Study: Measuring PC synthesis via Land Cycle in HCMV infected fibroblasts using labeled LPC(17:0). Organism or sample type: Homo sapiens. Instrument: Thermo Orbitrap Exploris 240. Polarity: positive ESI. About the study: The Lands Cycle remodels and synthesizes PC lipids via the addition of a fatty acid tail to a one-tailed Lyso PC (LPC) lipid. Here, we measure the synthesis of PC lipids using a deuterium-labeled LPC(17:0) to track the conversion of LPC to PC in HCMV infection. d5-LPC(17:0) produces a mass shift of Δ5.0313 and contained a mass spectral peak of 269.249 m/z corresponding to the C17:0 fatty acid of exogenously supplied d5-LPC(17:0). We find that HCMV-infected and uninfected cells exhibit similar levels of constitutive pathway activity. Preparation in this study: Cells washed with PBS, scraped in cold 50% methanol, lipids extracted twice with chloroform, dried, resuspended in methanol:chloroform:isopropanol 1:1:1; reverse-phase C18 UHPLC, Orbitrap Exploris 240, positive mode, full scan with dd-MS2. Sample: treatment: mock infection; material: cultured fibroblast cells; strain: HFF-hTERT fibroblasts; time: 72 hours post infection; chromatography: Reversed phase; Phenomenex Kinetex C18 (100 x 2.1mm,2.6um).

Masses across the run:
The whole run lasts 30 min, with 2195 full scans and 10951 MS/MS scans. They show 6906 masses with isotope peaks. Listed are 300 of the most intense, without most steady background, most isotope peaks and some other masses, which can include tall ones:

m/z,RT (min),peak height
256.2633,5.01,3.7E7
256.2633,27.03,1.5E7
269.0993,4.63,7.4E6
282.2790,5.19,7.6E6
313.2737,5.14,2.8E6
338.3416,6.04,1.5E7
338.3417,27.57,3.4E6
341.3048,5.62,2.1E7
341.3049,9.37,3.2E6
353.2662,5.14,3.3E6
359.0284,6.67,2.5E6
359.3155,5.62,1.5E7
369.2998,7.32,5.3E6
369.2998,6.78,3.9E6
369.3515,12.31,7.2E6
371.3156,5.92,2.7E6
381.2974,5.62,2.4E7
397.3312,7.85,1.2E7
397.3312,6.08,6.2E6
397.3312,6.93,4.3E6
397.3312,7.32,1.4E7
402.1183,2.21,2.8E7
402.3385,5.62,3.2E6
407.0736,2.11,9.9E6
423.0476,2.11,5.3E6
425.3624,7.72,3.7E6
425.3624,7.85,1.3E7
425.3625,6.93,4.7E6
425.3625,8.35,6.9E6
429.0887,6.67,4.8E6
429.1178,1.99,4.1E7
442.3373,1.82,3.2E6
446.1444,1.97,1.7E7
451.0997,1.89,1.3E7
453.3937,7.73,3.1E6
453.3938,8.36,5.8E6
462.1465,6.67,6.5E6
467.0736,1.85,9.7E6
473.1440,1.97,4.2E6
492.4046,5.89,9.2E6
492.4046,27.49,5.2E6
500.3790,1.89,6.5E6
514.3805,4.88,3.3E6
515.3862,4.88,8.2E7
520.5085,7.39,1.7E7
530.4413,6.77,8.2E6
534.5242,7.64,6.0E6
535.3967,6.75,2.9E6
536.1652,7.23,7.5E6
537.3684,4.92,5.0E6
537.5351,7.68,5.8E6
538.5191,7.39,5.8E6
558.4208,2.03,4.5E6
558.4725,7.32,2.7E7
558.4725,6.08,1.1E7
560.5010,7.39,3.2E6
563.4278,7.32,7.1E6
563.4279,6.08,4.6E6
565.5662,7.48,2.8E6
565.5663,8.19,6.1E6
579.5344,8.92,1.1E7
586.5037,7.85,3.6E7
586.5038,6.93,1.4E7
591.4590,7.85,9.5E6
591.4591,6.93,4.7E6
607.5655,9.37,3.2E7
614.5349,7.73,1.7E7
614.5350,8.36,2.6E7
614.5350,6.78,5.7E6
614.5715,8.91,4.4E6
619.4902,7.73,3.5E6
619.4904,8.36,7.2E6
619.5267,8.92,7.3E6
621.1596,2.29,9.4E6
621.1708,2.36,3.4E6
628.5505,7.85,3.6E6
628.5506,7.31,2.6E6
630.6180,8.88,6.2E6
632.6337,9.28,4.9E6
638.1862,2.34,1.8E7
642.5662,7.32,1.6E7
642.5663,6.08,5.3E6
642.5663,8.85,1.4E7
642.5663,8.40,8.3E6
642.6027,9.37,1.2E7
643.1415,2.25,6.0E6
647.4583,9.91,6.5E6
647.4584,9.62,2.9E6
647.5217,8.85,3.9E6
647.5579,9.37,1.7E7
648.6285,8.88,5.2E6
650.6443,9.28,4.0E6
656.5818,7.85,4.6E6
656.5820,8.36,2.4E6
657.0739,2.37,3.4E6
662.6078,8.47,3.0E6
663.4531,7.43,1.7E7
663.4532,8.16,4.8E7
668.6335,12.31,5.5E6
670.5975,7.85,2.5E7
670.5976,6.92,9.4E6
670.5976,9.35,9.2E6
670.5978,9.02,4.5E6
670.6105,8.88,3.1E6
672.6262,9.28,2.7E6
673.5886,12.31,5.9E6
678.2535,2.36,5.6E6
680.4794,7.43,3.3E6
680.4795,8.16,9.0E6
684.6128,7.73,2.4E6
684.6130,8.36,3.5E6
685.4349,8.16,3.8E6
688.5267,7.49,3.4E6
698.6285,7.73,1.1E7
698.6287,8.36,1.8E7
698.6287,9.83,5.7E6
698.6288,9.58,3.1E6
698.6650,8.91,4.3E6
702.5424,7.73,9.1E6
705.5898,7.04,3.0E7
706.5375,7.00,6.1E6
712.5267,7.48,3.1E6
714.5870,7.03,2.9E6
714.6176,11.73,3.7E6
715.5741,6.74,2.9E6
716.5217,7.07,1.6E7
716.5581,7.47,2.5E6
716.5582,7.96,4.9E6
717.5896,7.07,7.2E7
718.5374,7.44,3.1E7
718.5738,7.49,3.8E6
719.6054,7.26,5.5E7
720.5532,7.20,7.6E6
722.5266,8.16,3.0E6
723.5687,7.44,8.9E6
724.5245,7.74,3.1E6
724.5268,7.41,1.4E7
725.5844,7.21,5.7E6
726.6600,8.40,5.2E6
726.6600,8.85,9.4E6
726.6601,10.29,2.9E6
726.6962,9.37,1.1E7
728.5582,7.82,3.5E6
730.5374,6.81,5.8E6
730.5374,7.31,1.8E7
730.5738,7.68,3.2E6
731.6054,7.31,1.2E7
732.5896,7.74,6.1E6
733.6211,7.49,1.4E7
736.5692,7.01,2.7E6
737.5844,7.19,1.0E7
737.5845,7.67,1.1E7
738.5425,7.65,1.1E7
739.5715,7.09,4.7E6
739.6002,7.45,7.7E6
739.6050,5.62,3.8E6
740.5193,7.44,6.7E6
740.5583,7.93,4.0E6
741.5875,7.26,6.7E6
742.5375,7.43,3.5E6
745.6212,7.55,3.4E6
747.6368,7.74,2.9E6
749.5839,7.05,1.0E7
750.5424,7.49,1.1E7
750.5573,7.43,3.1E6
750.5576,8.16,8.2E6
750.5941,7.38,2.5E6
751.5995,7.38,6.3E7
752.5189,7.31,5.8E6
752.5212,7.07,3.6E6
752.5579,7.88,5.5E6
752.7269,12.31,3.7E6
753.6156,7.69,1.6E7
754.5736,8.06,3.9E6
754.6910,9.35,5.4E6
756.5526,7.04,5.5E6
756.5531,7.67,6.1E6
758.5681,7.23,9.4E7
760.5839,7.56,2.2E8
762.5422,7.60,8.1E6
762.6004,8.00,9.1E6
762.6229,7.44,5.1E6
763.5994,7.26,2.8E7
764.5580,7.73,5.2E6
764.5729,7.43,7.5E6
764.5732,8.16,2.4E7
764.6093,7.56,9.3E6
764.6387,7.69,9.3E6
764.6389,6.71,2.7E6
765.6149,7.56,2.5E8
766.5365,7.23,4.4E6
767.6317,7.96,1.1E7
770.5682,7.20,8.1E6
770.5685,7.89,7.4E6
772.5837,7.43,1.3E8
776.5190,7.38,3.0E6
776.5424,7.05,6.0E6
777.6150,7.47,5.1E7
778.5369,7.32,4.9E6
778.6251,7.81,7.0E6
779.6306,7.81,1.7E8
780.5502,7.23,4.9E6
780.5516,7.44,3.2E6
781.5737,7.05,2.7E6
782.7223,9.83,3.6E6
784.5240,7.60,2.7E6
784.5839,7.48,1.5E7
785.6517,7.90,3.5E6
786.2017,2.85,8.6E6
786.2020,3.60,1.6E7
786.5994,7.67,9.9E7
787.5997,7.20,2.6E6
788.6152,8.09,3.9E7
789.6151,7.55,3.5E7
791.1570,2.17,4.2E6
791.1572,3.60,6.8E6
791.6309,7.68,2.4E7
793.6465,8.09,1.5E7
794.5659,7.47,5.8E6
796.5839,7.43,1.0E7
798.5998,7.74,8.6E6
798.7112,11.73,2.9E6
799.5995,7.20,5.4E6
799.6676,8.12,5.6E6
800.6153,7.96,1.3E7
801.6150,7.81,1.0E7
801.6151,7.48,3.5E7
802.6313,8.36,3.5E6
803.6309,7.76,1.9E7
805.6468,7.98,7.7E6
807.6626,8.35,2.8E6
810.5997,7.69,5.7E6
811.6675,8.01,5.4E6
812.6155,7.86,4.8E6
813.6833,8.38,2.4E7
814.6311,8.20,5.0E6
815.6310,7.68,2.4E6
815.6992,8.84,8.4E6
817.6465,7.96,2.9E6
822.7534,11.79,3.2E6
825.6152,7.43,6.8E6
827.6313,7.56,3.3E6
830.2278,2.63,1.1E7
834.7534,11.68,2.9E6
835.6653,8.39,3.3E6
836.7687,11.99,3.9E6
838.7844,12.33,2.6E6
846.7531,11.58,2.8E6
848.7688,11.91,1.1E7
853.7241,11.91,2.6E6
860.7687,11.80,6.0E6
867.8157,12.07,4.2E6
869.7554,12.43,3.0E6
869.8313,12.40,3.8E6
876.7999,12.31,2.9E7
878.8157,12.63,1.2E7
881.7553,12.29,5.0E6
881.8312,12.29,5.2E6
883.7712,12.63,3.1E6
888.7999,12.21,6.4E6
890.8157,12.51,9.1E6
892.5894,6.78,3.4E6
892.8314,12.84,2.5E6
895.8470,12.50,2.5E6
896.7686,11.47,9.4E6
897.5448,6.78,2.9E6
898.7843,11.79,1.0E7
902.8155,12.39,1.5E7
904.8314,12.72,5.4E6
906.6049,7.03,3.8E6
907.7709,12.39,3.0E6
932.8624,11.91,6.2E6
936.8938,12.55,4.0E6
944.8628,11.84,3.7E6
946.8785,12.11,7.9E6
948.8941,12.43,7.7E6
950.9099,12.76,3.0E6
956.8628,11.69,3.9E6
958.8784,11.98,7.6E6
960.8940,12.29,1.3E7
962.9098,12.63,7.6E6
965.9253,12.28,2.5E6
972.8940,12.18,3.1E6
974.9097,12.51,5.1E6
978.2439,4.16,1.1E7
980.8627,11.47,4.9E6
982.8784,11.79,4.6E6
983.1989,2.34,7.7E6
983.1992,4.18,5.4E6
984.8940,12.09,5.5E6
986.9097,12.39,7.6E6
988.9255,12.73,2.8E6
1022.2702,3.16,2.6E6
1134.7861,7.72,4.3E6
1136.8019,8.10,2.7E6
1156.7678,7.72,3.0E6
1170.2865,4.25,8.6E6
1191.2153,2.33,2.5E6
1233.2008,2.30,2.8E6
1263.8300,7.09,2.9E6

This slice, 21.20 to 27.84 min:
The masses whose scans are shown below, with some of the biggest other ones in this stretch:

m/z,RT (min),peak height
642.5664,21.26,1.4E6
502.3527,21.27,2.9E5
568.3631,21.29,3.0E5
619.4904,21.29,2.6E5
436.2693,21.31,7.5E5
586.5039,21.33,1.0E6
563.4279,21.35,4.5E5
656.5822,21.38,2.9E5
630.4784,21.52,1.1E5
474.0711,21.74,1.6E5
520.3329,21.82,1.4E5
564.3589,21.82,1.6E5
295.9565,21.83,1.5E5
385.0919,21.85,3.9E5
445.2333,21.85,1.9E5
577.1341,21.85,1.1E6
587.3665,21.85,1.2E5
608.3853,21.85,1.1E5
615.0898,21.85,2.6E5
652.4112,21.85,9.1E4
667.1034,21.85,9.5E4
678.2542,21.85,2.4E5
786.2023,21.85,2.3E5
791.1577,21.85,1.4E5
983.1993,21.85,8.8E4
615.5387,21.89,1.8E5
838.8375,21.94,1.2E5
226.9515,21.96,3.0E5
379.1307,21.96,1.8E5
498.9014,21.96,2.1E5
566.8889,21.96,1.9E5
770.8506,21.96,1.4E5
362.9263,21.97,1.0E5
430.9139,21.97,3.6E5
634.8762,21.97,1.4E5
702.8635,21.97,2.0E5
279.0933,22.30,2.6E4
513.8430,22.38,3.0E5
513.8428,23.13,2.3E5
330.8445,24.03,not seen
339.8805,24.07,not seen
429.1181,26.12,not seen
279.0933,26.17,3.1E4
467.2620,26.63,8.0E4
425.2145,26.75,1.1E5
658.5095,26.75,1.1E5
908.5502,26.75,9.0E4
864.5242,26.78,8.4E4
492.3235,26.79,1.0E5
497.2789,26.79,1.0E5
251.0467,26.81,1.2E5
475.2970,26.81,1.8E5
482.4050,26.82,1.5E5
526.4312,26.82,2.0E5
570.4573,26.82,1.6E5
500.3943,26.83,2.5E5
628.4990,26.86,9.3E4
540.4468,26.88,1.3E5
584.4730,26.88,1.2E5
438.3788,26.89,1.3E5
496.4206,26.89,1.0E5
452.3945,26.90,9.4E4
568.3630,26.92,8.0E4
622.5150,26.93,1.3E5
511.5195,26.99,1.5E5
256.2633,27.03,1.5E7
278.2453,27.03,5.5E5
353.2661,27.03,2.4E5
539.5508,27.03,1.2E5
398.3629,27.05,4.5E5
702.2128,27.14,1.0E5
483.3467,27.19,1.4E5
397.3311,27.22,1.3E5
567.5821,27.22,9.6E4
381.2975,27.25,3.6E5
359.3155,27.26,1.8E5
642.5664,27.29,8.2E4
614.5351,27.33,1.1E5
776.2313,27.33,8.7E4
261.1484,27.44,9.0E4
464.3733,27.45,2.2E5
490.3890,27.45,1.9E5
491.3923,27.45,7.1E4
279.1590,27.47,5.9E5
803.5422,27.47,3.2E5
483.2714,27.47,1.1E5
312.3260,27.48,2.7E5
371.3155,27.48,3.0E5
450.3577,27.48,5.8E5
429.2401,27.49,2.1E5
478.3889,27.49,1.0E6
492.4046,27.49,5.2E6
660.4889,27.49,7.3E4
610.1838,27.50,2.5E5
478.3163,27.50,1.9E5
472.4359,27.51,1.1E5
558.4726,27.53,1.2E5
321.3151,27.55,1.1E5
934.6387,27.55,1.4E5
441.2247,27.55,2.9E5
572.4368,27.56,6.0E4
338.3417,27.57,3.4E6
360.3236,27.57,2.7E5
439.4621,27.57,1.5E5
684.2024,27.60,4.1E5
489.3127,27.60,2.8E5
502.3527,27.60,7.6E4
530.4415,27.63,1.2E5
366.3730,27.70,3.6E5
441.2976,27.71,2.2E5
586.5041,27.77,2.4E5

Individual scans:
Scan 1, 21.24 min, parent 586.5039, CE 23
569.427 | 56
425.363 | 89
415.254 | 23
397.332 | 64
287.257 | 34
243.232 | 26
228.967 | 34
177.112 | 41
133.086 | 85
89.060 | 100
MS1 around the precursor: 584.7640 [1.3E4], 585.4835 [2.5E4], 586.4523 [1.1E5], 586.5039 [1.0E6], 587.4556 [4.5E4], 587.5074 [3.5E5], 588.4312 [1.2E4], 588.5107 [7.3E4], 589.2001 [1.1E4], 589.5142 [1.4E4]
Ion formula probably C34H68NO6+.
Fragment ions:
243.232 C15H31O2+
287.257 C17H35O3+
425.363 C26H49O4+ loss of C8H19NO2

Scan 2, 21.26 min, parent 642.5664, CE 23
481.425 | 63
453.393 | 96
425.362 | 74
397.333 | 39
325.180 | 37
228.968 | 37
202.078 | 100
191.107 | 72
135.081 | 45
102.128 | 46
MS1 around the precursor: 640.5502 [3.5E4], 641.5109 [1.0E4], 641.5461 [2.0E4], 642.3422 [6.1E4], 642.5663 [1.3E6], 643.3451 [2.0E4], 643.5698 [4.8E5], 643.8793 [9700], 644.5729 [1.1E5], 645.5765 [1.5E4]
The ion is C38H76NO6+. Estimated probability 0.98. Likely class: Glycerolipids.
Fragment ions:
135.081 C9H11O+
191.107 C12H15O2+
425.362 C26H49O4+
453.393 C28H53O4+ loss of C10H23NO2
481.425 C30H57O4+ loss of C8H19NO2

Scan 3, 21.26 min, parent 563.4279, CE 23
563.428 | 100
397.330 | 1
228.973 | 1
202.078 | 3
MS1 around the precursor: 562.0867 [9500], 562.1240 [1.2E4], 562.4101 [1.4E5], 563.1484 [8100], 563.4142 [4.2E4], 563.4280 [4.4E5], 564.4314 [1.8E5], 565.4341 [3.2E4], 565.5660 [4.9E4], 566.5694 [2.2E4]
Ion formula probably C32H60NaO6+.

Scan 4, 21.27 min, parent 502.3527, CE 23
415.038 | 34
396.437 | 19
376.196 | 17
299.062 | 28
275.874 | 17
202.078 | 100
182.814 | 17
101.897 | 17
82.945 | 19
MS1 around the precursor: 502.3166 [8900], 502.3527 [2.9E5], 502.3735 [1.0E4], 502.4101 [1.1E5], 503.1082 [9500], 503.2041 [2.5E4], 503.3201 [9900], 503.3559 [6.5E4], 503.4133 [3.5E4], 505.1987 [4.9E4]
Likely siloxane background ion. A better scan would help confirm this. Estimated probability 0.93.

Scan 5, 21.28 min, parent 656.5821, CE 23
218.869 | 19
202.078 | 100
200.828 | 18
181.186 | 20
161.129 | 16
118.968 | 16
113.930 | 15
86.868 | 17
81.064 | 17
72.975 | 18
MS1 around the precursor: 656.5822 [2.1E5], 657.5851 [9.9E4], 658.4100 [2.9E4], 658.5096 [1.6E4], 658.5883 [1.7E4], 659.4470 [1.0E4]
Ion formula probably C39H78NO6+. Much of the strong signal is not assigned to this ion.

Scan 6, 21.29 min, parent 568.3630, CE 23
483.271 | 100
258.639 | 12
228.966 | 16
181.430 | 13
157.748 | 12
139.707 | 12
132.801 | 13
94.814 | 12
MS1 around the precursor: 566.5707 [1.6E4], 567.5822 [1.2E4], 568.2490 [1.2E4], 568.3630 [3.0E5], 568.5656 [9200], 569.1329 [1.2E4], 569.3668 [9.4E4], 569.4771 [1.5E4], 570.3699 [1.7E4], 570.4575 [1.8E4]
Ion formula probably C34H50NO6+. A better scan would help confirm this.

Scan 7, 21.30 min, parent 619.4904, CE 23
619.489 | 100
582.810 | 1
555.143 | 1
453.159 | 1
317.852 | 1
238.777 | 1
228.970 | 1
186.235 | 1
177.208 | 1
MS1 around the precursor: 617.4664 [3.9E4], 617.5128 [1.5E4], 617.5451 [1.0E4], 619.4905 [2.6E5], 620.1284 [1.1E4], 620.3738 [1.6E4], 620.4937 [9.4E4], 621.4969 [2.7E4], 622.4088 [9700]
Ion formula probably C36H68NaO6+. This ion alone may not settle the call.

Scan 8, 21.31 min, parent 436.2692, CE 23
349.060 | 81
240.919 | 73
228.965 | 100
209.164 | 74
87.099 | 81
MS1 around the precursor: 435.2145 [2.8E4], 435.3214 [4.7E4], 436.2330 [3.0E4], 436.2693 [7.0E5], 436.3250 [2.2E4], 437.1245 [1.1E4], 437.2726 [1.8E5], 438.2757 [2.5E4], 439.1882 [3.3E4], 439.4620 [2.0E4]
Ion formula probably C24H38NO6+. A better scan would help confirm this. Much of the strong signal is not assigned to this ion.

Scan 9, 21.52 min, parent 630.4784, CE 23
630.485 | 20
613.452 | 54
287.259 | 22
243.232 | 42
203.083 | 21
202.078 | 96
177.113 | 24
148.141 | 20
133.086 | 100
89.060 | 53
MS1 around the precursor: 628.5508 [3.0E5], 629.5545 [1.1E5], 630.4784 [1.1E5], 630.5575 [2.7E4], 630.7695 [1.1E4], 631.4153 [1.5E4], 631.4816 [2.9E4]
Ion formula probably C31H68NO11+. Estimated probability 0.54.
Fragment ions:
89.060 C4H9O2+
133.086 C6H13O3+
243.232 C15H31O2+
287.259 C17H35O3+
613.452 C31H65O11+ loss of NH3
630.485 C31H68NO11+ (precursor)

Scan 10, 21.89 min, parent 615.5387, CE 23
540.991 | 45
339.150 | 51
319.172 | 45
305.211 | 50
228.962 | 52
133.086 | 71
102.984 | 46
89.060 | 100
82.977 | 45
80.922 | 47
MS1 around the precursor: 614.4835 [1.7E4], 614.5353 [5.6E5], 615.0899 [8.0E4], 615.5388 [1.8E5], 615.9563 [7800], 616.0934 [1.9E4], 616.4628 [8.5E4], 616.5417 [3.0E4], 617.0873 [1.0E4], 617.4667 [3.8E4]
The ion is C36H72NO6+. The selected precursor is its M+1 isotope peak.

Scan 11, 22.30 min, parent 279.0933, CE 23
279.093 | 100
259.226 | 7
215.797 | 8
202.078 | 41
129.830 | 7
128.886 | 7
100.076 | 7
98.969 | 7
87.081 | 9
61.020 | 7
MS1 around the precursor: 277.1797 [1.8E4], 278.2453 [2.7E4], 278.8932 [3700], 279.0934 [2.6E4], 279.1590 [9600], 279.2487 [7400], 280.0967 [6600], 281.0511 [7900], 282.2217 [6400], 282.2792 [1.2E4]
No annotation.

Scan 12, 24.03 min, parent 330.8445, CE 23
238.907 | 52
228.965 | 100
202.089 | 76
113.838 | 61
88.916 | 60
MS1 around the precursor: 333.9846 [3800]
Likely inorganic or metal-containing ion. Estimated probability 0.65.

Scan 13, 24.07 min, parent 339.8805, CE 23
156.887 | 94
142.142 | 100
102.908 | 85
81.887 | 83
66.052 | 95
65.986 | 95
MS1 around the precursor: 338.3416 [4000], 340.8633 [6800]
Likely inorganic or metal-containing ion. Estimated probability 0.65.

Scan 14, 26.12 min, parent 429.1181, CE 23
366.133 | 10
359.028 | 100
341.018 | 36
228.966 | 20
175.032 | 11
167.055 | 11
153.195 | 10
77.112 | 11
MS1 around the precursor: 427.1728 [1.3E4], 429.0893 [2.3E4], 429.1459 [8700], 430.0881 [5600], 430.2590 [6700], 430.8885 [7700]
Likely siloxane background ion. Estimated probability 0.95.

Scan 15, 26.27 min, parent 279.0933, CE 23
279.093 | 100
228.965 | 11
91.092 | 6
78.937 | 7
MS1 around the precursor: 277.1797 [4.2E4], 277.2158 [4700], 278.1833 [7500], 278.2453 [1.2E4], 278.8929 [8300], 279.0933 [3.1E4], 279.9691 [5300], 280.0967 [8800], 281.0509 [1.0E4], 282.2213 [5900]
Ion formula probably C18H16OP+. A better scan would help confirm this.

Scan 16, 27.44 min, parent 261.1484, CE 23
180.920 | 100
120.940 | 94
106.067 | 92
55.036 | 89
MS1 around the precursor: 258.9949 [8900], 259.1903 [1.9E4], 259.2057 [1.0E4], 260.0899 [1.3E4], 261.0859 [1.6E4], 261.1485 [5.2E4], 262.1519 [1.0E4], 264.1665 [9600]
Ion formula probably C16H21O3+. This ion alone may not settle the call.

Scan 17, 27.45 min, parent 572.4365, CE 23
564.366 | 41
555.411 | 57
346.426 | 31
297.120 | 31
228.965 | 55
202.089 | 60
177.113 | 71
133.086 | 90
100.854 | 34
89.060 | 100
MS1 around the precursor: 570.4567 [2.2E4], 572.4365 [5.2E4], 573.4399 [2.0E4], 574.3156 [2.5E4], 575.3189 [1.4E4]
Likely formula C28H58O10 ([M+NH4]+, ion C28H62NO10+). Estimated probability 0.72.
Fragment ions:
89.060 C4H9O2+
133.086 C6H13O3+
177.113 C8H17O4+
555.411 C28H59O10+ loss of NH3
Possible structures for C28H58O10 [M+NH4]+ (probability):
CCCCCCCCCCOCCOCCOCCOCCOCCOCCOCCOCCOCCO: 0.26
other: 0.74

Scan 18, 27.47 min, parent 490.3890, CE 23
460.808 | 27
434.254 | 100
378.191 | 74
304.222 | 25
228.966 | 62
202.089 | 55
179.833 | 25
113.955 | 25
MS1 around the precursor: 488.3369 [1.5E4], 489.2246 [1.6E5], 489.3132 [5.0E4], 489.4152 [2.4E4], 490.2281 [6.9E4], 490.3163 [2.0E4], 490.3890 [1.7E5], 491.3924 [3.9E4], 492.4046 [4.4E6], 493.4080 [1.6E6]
Ion formula probably C30H52NO4+. A better scan would help confirm this.

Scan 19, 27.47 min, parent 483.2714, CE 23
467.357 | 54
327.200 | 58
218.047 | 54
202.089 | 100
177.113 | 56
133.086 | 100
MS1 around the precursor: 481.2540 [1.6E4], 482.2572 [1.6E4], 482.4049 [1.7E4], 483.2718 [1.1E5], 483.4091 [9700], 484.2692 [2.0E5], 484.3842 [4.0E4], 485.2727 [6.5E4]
Ion formula probably C27H40NaO6+. This ion alone may not settle the call. Much of the strong signal is not assigned to this ion.

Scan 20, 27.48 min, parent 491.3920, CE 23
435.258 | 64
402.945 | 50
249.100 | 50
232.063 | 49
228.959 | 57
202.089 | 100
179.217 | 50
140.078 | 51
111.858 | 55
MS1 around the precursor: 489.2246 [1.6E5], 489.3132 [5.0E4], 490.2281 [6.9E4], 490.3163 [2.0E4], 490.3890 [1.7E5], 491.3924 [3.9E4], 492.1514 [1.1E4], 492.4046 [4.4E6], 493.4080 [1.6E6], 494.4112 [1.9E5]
Ion formula probably C30H52NO4+. The selected precursor is its M+1 isotope peak.

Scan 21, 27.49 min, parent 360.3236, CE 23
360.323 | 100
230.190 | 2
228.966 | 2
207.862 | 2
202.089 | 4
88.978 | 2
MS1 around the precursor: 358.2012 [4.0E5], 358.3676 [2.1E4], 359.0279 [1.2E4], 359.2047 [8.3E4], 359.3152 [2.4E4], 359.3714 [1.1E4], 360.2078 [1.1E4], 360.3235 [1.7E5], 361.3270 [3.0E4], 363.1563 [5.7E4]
The ion is C22H43NNaO+. This ion alone may not settle the call.

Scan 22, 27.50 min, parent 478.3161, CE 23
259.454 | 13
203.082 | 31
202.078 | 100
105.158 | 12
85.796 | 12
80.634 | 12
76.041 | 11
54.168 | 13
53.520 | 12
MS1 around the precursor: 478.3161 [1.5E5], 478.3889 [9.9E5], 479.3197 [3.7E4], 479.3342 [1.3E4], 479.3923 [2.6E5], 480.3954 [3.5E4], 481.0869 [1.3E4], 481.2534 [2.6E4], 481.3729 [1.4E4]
Ion formula probably C27H44NO6+. A better scan would help confirm this. Much of the strong signal is not assigned to this ion. The spectrum may be mixed.

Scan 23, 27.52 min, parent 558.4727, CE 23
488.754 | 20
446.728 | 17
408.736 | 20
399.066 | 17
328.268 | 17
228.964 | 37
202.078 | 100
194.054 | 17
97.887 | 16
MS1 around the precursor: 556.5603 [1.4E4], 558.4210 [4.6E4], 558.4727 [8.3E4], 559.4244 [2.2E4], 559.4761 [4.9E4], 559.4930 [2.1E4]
Ion formula probably C32H64NO6+. A better scan would help confirm this. Much of the strong signal is not assigned to this ion.

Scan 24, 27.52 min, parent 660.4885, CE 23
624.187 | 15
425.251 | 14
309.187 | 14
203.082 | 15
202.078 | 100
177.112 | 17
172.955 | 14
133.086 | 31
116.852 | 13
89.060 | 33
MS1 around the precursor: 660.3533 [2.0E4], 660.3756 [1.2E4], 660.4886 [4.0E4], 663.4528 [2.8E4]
Ion formula probably C32H70NO12+. Estimated probability 0.53.
Fragment ions:
89.060 C4H9O2+
133.086 C6H13O3+
177.112 C8H17O4+
202.078 C16H10+•
Possible structures for C32H66O12 [M+NH4]+ (probability):
CCCCCCCCCCOCCOCCOCCOCCOCCOCCOCCOCCOCCOCCOCCO: 0.12
other: 0.88

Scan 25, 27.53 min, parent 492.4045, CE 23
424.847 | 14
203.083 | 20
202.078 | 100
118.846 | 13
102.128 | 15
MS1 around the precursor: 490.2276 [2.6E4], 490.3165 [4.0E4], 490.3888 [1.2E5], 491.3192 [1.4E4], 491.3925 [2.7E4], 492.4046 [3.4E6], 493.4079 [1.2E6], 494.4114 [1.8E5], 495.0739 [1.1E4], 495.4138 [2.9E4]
Ion formula probably C30H54NO4+.

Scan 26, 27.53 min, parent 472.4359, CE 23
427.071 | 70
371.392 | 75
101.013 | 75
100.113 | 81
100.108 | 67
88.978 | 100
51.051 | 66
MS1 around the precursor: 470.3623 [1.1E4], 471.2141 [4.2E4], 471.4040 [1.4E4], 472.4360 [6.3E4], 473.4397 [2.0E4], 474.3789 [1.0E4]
Ion formula probably C28H58NO4+. A better scan would help confirm this.

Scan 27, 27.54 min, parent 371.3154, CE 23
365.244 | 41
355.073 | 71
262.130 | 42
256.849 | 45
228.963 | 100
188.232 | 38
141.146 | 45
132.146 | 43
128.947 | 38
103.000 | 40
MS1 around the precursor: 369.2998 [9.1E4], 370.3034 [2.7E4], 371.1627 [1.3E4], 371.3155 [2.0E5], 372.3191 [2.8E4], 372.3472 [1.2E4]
Likely siloxane background ion. A better scan would help confirm this. Estimated probability 0.93.

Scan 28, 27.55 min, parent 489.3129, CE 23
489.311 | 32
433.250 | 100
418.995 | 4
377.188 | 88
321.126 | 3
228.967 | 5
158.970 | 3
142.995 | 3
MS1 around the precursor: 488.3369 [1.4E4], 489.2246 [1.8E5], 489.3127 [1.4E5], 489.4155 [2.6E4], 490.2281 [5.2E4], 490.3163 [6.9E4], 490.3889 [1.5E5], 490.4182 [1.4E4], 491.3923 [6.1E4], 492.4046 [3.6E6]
Likely formula C29H45O4P ([M+H]+, ion C29H46O4P+). Estimated probability 0.90. The spectrum may be mixed.
Fragment ions:
377.188 C21H30O4P+ loss of C8H16
433.250 C25H38O4P+ loss of C4H8
489.311 C29H46O4P+ (precursor)
Possible structures for C29H45O4P [M+H]+ (probability):
bis(2,4-ditert-butylphenyl) methyl phosphate, COP(=O)(Oc1ccc(C(C)(C)C)cc1C(C)(C)C)Oc1ccc(C(C)(C)C)cc1C(C)(C)C: 0.20
other: 0.80

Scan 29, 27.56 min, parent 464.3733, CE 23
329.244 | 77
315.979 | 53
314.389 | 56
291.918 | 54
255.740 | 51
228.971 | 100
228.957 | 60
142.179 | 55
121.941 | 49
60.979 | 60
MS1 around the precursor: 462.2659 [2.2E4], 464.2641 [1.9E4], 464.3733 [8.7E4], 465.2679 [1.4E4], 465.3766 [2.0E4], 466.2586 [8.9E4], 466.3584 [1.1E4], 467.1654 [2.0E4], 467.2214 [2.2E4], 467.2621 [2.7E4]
Ion formula probably C28H50NO4+. A better scan would help confirm this. Much of the strong signal is not assigned to this ion.

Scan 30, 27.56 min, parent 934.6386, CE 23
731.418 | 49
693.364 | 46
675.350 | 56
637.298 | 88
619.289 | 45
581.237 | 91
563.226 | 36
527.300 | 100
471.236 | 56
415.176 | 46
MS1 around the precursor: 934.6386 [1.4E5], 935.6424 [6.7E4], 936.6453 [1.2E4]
Ion formula probably C56H88NO10+.

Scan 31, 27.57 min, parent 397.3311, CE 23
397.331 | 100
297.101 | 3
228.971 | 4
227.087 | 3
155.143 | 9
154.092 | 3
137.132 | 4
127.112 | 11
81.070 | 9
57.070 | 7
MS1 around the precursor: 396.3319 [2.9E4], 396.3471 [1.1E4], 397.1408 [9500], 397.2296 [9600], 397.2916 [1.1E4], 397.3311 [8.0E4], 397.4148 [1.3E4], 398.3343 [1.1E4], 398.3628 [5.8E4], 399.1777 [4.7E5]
Ion formula probably C24H45O4+.
Fragment ions:
57.070 C4H9+
81.070 C6H9+
127.112 C8H15O+
137.132 C10H17+
155.143 C10H19O+
397.331 C24H45O4+ (precursor)

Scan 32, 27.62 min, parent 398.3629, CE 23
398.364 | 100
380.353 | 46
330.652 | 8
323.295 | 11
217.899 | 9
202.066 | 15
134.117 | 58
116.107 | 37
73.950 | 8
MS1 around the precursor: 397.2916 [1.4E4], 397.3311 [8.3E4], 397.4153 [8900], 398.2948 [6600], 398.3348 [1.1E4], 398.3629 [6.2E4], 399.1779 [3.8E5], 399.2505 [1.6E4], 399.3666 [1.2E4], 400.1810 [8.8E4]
A weak lead: FA 18:1 amide of diisopropanolamine, C24H47NO3, [M+H]+. Estimated probability 0.61.
Fragment ions:
116.107 C6H14NO+
134.117 C6H16NO2+
323.295 C21H39O2+ loss of C3H9NO
380.353 C24H46NO2+ loss of H2O
398.364 C24H48NO3+ (precursor)

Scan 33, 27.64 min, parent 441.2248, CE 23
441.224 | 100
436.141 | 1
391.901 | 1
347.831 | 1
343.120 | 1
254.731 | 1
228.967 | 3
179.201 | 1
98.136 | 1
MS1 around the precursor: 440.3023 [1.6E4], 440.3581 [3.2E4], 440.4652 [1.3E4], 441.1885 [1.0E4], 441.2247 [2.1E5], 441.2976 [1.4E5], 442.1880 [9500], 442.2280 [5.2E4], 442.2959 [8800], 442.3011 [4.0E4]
Ion formula probably C24H34NaO6+. This ion alone may not settle the call.

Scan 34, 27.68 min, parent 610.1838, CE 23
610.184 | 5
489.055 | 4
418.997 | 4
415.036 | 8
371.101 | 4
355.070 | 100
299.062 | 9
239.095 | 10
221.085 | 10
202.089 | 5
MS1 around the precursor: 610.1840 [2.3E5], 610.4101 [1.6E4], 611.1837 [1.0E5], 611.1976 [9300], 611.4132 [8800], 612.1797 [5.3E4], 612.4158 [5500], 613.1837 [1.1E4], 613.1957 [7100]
Likely siloxane background ion. Estimated probability 0.95.

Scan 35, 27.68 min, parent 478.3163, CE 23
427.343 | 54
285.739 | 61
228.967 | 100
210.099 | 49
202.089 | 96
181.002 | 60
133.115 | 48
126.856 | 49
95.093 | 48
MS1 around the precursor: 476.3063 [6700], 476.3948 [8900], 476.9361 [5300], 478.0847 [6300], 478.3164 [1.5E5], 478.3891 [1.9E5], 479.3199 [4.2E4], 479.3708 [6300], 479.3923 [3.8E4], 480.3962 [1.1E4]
Ion formula probably C27H44NO6+. A better scan would help confirm this. Much of the strong signal is not assigned to this ion. The spectrum may be mixed.

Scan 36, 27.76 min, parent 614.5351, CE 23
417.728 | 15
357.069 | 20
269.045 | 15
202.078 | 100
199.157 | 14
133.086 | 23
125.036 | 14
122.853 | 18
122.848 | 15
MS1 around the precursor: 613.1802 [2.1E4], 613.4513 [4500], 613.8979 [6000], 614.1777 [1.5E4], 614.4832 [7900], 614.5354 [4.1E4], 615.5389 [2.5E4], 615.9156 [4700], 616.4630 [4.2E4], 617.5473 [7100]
Ion formula probably C36H72NO6+. A better scan would help confirm this.

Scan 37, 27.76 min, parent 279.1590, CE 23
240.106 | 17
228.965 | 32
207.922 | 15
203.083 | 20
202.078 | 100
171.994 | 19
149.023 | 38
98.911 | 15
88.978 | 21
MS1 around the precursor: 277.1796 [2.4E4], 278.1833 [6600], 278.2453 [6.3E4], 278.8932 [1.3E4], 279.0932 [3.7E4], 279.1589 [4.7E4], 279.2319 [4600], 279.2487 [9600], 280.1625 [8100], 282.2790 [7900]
The ion is C16H23O4+. A better scan would help confirm this. The spectrum may be mixed.

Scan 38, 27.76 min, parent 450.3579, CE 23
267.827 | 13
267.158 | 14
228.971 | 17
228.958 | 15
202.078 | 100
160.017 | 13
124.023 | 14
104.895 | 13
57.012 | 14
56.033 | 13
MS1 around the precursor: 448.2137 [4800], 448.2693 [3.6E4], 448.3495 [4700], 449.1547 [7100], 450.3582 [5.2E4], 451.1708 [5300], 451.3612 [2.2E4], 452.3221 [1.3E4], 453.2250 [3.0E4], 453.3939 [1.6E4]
Ion formula probably C27H48NO4+. A better scan would help confirm this.

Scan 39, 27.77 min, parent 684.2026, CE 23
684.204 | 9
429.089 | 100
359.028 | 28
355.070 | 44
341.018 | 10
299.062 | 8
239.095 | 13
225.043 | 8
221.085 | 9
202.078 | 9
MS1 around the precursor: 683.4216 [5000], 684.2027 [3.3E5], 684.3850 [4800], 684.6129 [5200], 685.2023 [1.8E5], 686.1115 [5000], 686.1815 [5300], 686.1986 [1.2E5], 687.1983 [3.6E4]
Likely siloxane background ion. Estimated probability 0.95.

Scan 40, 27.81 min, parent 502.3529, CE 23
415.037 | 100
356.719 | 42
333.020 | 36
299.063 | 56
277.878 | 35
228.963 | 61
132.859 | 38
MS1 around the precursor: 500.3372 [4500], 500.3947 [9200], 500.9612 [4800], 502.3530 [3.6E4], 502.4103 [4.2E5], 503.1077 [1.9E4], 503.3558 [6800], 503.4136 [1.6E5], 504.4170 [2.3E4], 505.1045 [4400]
Likely siloxane background ion. A better scan would help confirm this. Estimated probability 0.93. The spectrum may be mixed.

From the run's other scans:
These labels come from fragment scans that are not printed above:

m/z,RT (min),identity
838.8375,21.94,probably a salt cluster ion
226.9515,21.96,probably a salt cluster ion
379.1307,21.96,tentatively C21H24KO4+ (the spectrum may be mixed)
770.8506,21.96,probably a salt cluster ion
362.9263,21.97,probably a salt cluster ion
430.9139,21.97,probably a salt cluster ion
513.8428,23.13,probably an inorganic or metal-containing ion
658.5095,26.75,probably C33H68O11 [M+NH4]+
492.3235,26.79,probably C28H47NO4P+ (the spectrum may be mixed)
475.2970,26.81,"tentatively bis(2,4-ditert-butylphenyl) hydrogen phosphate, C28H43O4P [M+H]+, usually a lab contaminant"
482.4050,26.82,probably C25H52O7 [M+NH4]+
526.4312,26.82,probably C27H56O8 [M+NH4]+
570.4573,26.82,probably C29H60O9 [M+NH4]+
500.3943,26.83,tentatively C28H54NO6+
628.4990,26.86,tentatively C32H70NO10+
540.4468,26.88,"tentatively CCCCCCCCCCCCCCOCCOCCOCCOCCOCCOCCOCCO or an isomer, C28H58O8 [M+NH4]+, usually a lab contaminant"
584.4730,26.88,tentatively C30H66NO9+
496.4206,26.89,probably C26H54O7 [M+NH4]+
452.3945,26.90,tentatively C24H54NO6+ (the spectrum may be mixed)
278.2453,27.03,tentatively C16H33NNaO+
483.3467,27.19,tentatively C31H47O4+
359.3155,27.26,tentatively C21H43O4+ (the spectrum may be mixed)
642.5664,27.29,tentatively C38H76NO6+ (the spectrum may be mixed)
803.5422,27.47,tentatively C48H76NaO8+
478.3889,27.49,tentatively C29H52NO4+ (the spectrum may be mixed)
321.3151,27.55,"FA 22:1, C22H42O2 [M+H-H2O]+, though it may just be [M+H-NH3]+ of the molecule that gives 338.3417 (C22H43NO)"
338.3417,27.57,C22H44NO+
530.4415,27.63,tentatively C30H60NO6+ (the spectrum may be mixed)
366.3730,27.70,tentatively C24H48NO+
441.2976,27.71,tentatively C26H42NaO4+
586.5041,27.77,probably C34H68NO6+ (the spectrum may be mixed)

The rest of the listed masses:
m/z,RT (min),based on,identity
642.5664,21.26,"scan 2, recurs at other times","C38H76NO6+ (perhaps background, or a peak's tail)"
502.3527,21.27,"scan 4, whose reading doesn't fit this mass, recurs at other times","unlabelled (perhaps background, or a peak's tail)"
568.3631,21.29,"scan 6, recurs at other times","tentatively C34H50NO6+ (perhaps background, or a peak's tail)"
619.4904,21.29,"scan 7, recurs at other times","tentatively C36H68NaO6+ (perhaps background, or a peak's tail)"
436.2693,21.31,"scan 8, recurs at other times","tentatively C24H38NO6+ (the spectrum may be mixed) (perhaps background, or a peak's tail)"
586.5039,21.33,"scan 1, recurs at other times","tentatively C34H68NO6+ (perhaps background, or a peak's tail)"
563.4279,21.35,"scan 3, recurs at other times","tentatively C32H60NaO6+ (perhaps background, or a peak's tail)"
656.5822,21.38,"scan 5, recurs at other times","tentatively C39H78NO6+ (the spectrum may be mixed) (perhaps background, or a peak's tail)"
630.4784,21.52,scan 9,tentatively C31H68NO11+
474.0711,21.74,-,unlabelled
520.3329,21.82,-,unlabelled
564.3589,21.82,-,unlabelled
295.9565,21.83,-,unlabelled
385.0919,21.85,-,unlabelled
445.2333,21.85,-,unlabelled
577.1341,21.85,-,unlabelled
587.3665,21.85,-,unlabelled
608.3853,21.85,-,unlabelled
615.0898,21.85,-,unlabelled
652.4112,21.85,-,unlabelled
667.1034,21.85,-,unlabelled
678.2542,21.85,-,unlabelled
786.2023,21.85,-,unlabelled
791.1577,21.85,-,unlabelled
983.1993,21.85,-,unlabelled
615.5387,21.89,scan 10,perhaps an isotope peak of C36H72NO6+
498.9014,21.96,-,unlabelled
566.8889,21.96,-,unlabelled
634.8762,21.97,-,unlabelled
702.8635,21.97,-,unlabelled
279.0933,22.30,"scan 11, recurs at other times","unlabelled (perhaps background, or a peak's tail)"
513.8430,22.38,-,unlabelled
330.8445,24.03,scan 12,"probably an inorganic or metal-containing ion (not in the survey scan, so doubtful)"
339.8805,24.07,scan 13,"probably an inorganic or metal-containing ion (not in the survey scan, so doubtful)"
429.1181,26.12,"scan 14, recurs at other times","probably a siloxane background ion (not in the survey scan, so doubtful) (perhaps background, or a peak's tail)"
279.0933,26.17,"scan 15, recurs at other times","tentatively C18H16OP+ (perhaps background, or a peak's tail)"
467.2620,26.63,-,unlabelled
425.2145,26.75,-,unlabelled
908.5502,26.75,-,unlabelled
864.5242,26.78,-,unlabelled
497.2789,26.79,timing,"probably [M+Na]+ of the molecule that gives 475.2970 (C28H43O4P), usually a lab contaminant"
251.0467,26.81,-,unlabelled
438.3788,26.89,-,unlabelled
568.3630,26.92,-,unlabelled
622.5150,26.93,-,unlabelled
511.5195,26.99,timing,probably [2M+H]+ of the molecule that gives 278.2453 (tentatively C16H33NO)
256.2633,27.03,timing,probably [M+H]+ of the molecule that gives 278.2453 (tentatively C16H33NO)
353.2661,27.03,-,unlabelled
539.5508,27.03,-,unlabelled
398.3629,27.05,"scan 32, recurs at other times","tentatively FA 18:1 amide of diisopropanolamine, C24H47NO3 [M+H]+, usually a lab contaminant (perhaps background, or a peak's tail)"
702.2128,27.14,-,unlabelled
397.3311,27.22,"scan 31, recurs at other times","tentatively C24H45O4+ (perhaps background, or a peak's tail)"
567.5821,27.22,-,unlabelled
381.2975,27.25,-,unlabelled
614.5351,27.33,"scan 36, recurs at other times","tentatively C36H72NO6+ (perhaps background, or a peak's tail)"
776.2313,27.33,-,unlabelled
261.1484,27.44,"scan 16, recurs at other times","tentatively C16H21O3+ (perhaps background, or a peak's tail)"
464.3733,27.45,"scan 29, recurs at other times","tentatively C28H50NO4+ (the spectrum may be mixed) (perhaps background, or a peak's tail)"
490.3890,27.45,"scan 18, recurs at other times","tentatively C30H52NO4+ (perhaps background, or a peak's tail)"
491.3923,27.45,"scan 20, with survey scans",probably an isotope peak of 490.3890
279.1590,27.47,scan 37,probably C16H23O4+ (the spectrum may be mixed)
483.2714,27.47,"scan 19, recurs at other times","tentatively C27H40NaO6+ (the spectrum may be mixed) (perhaps background, or a peak's tail)"
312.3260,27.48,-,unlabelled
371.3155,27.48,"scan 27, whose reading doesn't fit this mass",unlabelled
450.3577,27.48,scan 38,tentatively C27H48NO4+
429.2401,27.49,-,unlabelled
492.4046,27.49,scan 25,tentatively C30H54NO4+
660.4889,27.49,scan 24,tentatively C32H70NO12+
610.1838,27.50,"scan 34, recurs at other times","probably a siloxane background ion (perhaps background, or a peak's tail)"
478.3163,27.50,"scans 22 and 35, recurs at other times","tentatively C27H44NO6+ (the spectrum may be mixed) (perhaps background, or a peak's tail)"
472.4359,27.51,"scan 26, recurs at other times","tentatively C28H58NO4+ (perhaps background, or a peak's tail)"
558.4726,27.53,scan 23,tentatively C32H64NO6+ (the spectrum may be mixed)
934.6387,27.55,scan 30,tentatively C56H88NO10+
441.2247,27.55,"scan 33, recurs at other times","tentatively C24H34NaO6+ (perhaps background, or a peak's tail)"
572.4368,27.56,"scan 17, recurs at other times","probably C28H58O10 [M+NH4]+ (perhaps background, or a peak's tail)"
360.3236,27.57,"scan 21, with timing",probably [M+Na]+ of the molecule that gives 338.3417 (C22H43NO)
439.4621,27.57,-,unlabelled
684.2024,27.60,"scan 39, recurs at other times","probably a siloxane background ion (perhaps background, or a peak's tail)"
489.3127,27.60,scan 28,probably C29H45O4P [M+H]+ (the spectrum may be mixed)
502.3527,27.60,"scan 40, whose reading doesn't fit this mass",unlabelled

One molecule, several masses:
- At 26.81 min, 2 masses probably come from one molecule, tentatively bis(2,4-ditert-butylphenyl) hydrogen phosphate (C28H43O4P), usually a lab contaminant: 475.2970 [M+H]+ and 497.2789 [M+Na]+.
- At 27.03 min, 3 masses probably come from one molecule, C16H33NO: 278.2453 [M+Na]+, 256.2633 [M+H]+ and 511.5195 [2M+H]+.
- At 27.57 min, 2 masses probably come from one molecule, C22H43NO: 338.3417 [M+H]+ and 360.3236 [M+Na]+.